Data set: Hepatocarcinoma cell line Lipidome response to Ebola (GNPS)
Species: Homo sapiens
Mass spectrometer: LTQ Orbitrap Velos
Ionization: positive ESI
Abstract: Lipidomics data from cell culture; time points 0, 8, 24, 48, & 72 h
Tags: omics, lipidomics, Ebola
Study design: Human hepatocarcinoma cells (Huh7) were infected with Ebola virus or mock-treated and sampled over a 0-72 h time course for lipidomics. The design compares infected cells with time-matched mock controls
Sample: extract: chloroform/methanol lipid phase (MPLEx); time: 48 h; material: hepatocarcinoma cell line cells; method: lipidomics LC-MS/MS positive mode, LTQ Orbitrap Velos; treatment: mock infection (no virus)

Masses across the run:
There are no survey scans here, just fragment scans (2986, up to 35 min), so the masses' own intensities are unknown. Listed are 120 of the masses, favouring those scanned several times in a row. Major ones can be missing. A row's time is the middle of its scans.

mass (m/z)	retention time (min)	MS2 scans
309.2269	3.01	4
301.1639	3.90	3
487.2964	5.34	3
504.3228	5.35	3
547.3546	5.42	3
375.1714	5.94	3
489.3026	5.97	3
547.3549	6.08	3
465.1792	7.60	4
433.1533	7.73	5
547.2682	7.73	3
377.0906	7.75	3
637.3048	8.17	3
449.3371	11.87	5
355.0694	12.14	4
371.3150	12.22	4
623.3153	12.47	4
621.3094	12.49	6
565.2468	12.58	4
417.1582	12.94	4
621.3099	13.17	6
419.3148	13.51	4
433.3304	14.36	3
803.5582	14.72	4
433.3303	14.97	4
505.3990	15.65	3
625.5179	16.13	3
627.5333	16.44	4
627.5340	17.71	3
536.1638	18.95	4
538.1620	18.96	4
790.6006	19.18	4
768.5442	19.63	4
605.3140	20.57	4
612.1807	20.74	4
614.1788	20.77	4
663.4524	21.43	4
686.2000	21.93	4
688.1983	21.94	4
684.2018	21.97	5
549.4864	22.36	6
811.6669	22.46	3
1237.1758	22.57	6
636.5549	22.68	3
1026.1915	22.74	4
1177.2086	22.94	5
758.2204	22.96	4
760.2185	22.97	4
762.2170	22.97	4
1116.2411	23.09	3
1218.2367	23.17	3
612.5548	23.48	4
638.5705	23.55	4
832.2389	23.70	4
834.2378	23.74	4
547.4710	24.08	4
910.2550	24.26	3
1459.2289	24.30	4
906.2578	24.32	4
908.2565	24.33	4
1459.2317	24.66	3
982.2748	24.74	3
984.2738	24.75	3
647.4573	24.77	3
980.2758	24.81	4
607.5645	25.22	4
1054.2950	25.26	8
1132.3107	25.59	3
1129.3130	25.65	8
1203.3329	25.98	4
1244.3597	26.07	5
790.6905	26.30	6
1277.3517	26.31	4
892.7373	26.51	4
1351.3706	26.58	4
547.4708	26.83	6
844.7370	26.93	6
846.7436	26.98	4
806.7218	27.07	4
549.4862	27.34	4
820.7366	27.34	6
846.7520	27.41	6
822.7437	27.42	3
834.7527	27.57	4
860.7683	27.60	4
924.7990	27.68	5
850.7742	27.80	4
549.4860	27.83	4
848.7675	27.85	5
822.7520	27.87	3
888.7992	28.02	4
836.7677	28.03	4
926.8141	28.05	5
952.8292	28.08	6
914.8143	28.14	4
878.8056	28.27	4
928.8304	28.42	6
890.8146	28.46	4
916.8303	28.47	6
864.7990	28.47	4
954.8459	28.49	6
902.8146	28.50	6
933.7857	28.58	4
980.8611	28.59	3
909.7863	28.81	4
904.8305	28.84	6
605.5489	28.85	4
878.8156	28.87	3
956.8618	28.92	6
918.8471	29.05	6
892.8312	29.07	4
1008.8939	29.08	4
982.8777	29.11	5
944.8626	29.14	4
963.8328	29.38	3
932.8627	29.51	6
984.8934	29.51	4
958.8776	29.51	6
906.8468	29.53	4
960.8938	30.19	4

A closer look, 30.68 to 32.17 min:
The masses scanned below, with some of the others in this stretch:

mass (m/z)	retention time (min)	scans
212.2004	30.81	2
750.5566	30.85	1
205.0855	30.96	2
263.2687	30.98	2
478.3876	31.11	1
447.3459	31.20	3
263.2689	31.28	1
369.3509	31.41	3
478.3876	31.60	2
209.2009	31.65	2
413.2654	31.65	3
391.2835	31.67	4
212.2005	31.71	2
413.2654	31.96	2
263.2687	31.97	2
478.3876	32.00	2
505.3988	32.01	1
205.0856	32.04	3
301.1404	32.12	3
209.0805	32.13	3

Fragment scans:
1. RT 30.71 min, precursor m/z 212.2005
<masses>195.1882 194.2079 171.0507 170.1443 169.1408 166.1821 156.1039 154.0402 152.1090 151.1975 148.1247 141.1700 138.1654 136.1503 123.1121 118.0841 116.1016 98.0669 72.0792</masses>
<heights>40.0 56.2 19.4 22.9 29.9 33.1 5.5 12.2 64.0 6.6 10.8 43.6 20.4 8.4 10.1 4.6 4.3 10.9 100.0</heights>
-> Best ion formula, uncertain: C13H26NO+. Much of the strong signal is not assigned to this ion.

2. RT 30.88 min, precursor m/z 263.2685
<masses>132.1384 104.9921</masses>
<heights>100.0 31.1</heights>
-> Best ion formula, uncertain: C14H35N2O2+. Estimated probability 0.74.
Assigned peaks:
m/z 132.1384 C7H18NO+

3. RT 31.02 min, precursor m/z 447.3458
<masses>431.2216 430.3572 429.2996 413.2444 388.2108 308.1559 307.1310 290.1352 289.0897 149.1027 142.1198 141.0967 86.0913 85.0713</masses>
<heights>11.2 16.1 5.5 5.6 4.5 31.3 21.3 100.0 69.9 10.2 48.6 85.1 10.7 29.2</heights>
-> Composition C28H47O4+; not identified further. A better scan would help confirm this. Much of the strong signal is not assigned to this ion.

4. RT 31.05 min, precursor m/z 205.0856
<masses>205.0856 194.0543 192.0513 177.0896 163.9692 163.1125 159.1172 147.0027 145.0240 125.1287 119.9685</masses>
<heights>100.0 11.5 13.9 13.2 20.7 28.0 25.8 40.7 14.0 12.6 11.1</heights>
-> Best ion formula, uncertain: C12H13O3+. A better scan would help confirm this.

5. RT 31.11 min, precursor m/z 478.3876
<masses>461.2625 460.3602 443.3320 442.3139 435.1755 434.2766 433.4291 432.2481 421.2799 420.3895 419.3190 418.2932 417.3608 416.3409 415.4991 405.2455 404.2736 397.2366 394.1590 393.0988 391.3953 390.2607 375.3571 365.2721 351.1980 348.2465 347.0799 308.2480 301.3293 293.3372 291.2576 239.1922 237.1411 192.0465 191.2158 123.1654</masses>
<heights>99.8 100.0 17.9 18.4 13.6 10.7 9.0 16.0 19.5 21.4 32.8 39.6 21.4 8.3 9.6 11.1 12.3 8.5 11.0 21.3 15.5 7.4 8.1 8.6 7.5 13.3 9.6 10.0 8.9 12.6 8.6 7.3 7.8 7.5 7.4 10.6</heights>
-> Best ion formula, uncertain: C29H52NO4+. Much of the strong signal is not assigned to this ion.

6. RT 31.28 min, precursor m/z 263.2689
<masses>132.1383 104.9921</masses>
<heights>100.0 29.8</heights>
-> Best ion formula, uncertain: C14H35N2O2+. Estimated probability 0.74.
Assigned peaks:
m/z 132.1383 C7H18NO+

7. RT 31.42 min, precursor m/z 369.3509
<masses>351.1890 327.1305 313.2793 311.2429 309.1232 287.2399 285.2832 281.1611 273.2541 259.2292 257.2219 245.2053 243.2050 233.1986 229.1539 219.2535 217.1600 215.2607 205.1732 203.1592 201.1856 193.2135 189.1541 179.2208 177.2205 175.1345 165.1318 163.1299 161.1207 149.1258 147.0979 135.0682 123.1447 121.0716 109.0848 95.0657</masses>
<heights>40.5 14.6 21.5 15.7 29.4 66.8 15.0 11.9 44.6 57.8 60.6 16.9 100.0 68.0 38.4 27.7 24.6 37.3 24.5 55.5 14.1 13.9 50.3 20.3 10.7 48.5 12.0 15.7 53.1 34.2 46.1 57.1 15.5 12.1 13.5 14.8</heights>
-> Composition C27H45+; not identified further. A better scan would help confirm this. Much of the strong signal is not assigned to this ion.

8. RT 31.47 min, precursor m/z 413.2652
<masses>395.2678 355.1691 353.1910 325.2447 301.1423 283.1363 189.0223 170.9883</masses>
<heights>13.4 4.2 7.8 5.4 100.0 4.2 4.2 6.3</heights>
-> Best ion formula, uncertain: C24H38NaO4+.

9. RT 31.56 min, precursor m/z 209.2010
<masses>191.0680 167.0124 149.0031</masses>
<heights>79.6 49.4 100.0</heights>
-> Reads as siloxane background ion. A better scan would help confirm this. Estimated probability 0.93.

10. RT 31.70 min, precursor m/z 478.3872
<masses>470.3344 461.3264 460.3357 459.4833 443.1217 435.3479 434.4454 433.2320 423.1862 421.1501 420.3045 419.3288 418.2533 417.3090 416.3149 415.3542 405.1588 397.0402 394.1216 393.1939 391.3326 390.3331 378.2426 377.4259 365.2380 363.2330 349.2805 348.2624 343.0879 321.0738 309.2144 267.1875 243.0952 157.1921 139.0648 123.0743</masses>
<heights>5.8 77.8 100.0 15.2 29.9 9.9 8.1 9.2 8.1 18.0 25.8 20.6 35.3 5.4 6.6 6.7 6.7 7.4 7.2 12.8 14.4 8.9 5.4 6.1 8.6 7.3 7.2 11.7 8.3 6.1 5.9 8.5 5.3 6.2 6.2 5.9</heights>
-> Best ion formula, uncertain: C29H52NO4+. A better scan would help confirm this. Much of the strong signal is not assigned to this ion.

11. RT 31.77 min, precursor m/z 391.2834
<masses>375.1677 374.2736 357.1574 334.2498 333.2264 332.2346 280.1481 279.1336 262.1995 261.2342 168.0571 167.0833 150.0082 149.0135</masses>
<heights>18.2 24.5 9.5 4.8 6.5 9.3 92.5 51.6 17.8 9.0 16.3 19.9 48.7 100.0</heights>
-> Composition C24H39O4+; not identified further. A better scan would help confirm this. Much of the strong signal is not assigned to this ion.

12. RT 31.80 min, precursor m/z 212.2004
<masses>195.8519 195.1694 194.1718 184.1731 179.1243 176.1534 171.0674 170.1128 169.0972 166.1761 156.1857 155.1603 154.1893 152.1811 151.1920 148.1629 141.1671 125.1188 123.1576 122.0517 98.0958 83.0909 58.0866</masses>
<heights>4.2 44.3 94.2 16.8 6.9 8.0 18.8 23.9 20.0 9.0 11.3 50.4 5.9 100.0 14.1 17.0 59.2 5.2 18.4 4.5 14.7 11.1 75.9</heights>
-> Best ion formula, uncertain: C13H26NO+. Much of the strong signal is not assigned to this ion.

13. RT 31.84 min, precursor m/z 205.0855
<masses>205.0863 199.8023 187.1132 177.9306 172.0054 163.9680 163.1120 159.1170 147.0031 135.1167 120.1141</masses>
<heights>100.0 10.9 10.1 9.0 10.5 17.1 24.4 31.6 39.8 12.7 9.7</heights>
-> Reads as siloxane background ion. A better scan would help confirm this. Estimated probability 0.93.

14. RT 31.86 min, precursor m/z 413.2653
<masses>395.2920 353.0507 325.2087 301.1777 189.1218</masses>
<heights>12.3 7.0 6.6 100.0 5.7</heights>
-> Ion C24H38NaO4+, likely [M+Na]+ of C24H38O4; structure open. Estimated probability 0.71. Likely class: Benzene and substituted derivatives. A better scan would help confirm this.
Assigned peaks:
m/z 301.1777 C17H26NaO3+
Structure candidates for C24H38O4 [M+Na]+, most likely first:
Diisooctyl phthalate, CC(C)CCCCCOC(=O)c1ccccc1C(=O)OCCCCCC(C)C (0.07)
Dioctyl Phthalate, CCCCCCCCOC(=O)c1ccccc1C(=O)OCCCCCCCC (0.07)
something else (0.86)

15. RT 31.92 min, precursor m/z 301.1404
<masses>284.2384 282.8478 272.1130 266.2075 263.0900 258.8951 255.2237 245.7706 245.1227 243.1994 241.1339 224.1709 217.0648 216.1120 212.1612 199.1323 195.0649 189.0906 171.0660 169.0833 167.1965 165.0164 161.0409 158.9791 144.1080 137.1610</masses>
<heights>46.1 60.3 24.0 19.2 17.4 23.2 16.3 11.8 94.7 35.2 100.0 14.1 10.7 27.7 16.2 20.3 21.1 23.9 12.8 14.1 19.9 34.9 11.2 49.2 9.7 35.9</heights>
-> Best ion formula, uncertain: C16H22NaO4+. A better scan would help confirm this. Much of the strong signal is not assigned to this ion.

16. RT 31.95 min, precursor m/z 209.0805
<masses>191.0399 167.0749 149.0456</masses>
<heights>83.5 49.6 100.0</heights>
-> Composition C11H13O4+; not identified further. A better scan would help confirm this. Much of the strong signal is not assigned to this ion.

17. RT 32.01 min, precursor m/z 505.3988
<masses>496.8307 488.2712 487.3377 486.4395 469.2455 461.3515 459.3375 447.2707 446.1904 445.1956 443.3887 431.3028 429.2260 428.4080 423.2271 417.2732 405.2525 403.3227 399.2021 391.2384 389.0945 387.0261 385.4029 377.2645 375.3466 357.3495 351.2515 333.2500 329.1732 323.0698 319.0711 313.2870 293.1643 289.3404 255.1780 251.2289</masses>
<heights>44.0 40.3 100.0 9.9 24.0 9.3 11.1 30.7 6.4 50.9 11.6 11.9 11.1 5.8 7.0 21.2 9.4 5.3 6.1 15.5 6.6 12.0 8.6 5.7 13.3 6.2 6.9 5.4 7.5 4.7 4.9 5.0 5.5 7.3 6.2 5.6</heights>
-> Best ion formula, uncertain: C30H53N2O4+. A better scan would help confirm this. Much of the strong signal is not assigned to this ion.

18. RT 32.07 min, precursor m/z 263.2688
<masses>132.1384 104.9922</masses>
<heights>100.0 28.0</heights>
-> Best ion formula, uncertain: C14H35N2O2+. Estimated probability 0.74.
Assigned peaks:
m/z 132.1384 C7H18NO+

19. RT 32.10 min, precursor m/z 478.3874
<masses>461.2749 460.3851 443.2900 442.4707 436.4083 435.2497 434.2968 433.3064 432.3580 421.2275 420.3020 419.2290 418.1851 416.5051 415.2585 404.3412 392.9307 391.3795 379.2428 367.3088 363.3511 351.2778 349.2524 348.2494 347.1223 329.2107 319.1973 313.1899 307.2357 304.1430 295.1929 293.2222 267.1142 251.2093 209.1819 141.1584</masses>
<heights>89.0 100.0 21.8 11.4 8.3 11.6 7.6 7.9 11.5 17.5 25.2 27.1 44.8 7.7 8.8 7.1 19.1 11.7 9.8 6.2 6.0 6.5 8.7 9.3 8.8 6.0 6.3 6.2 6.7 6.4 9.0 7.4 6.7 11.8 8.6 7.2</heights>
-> Best ion formula, uncertain: C29H52NO4+. Much of the strong signal is not assigned to this ion.

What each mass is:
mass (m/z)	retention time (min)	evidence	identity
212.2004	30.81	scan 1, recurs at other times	tentatively C13H26NO+ (the spectrum may be mixed) (perhaps background, or a peak's tail)
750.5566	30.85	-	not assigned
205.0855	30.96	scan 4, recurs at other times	tentatively C12H13O3+ (perhaps background, or a peak's tail)
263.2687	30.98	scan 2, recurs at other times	tentatively C14H35N2O2+ (perhaps background, or a peak's tail)
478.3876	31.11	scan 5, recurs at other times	tentatively C29H52NO4+ (the spectrum may be mixed) (perhaps background, or a peak's tail)
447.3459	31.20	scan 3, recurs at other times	probably C28H47O4+ (the spectrum may be mixed) (perhaps background, or a peak's tail)
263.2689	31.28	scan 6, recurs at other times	tentatively C14H35N2O2+ (perhaps background, or a peak's tail)
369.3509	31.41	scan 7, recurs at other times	probably C27H45+ (the spectrum may be mixed) (perhaps background, or a peak's tail)
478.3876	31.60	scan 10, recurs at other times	tentatively C29H52NO4+ (the spectrum may be mixed) (perhaps background, or a peak's tail)
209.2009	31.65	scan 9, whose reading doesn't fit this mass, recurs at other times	not assigned (perhaps background, or a peak's tail)
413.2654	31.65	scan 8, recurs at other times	tentatively C24H38NaO4+ (perhaps background, or a peak's tail)
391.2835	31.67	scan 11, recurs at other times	probably C24H39O4+ (the spectrum may be mixed) (perhaps background, or a peak's tail)
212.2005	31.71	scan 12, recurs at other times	tentatively C13H26NO+ (the spectrum may be mixed) (perhaps background, or a peak's tail)
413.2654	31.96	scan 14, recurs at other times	probably C24H38O4 [M+Na]+ (perhaps background, or a peak's tail)
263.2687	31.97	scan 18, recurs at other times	tentatively C14H35N2O2+ (perhaps background, or a peak's tail)
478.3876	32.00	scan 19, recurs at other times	tentatively C29H52NO4+ (the spectrum may be mixed) (perhaps background, or a peak's tail)
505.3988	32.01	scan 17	tentatively C30H53N2O4+ (the spectrum may be mixed)
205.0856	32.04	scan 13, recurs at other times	probably a siloxane background ion (perhaps background, or a peak's tail)
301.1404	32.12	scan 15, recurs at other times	tentatively C16H22NaO4+ (the spectrum may be mixed) (perhaps background, or a peak's tail)
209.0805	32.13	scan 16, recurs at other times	probably C11H13O4+ (the spectrum may be mixed) (perhaps background, or a peak's tail)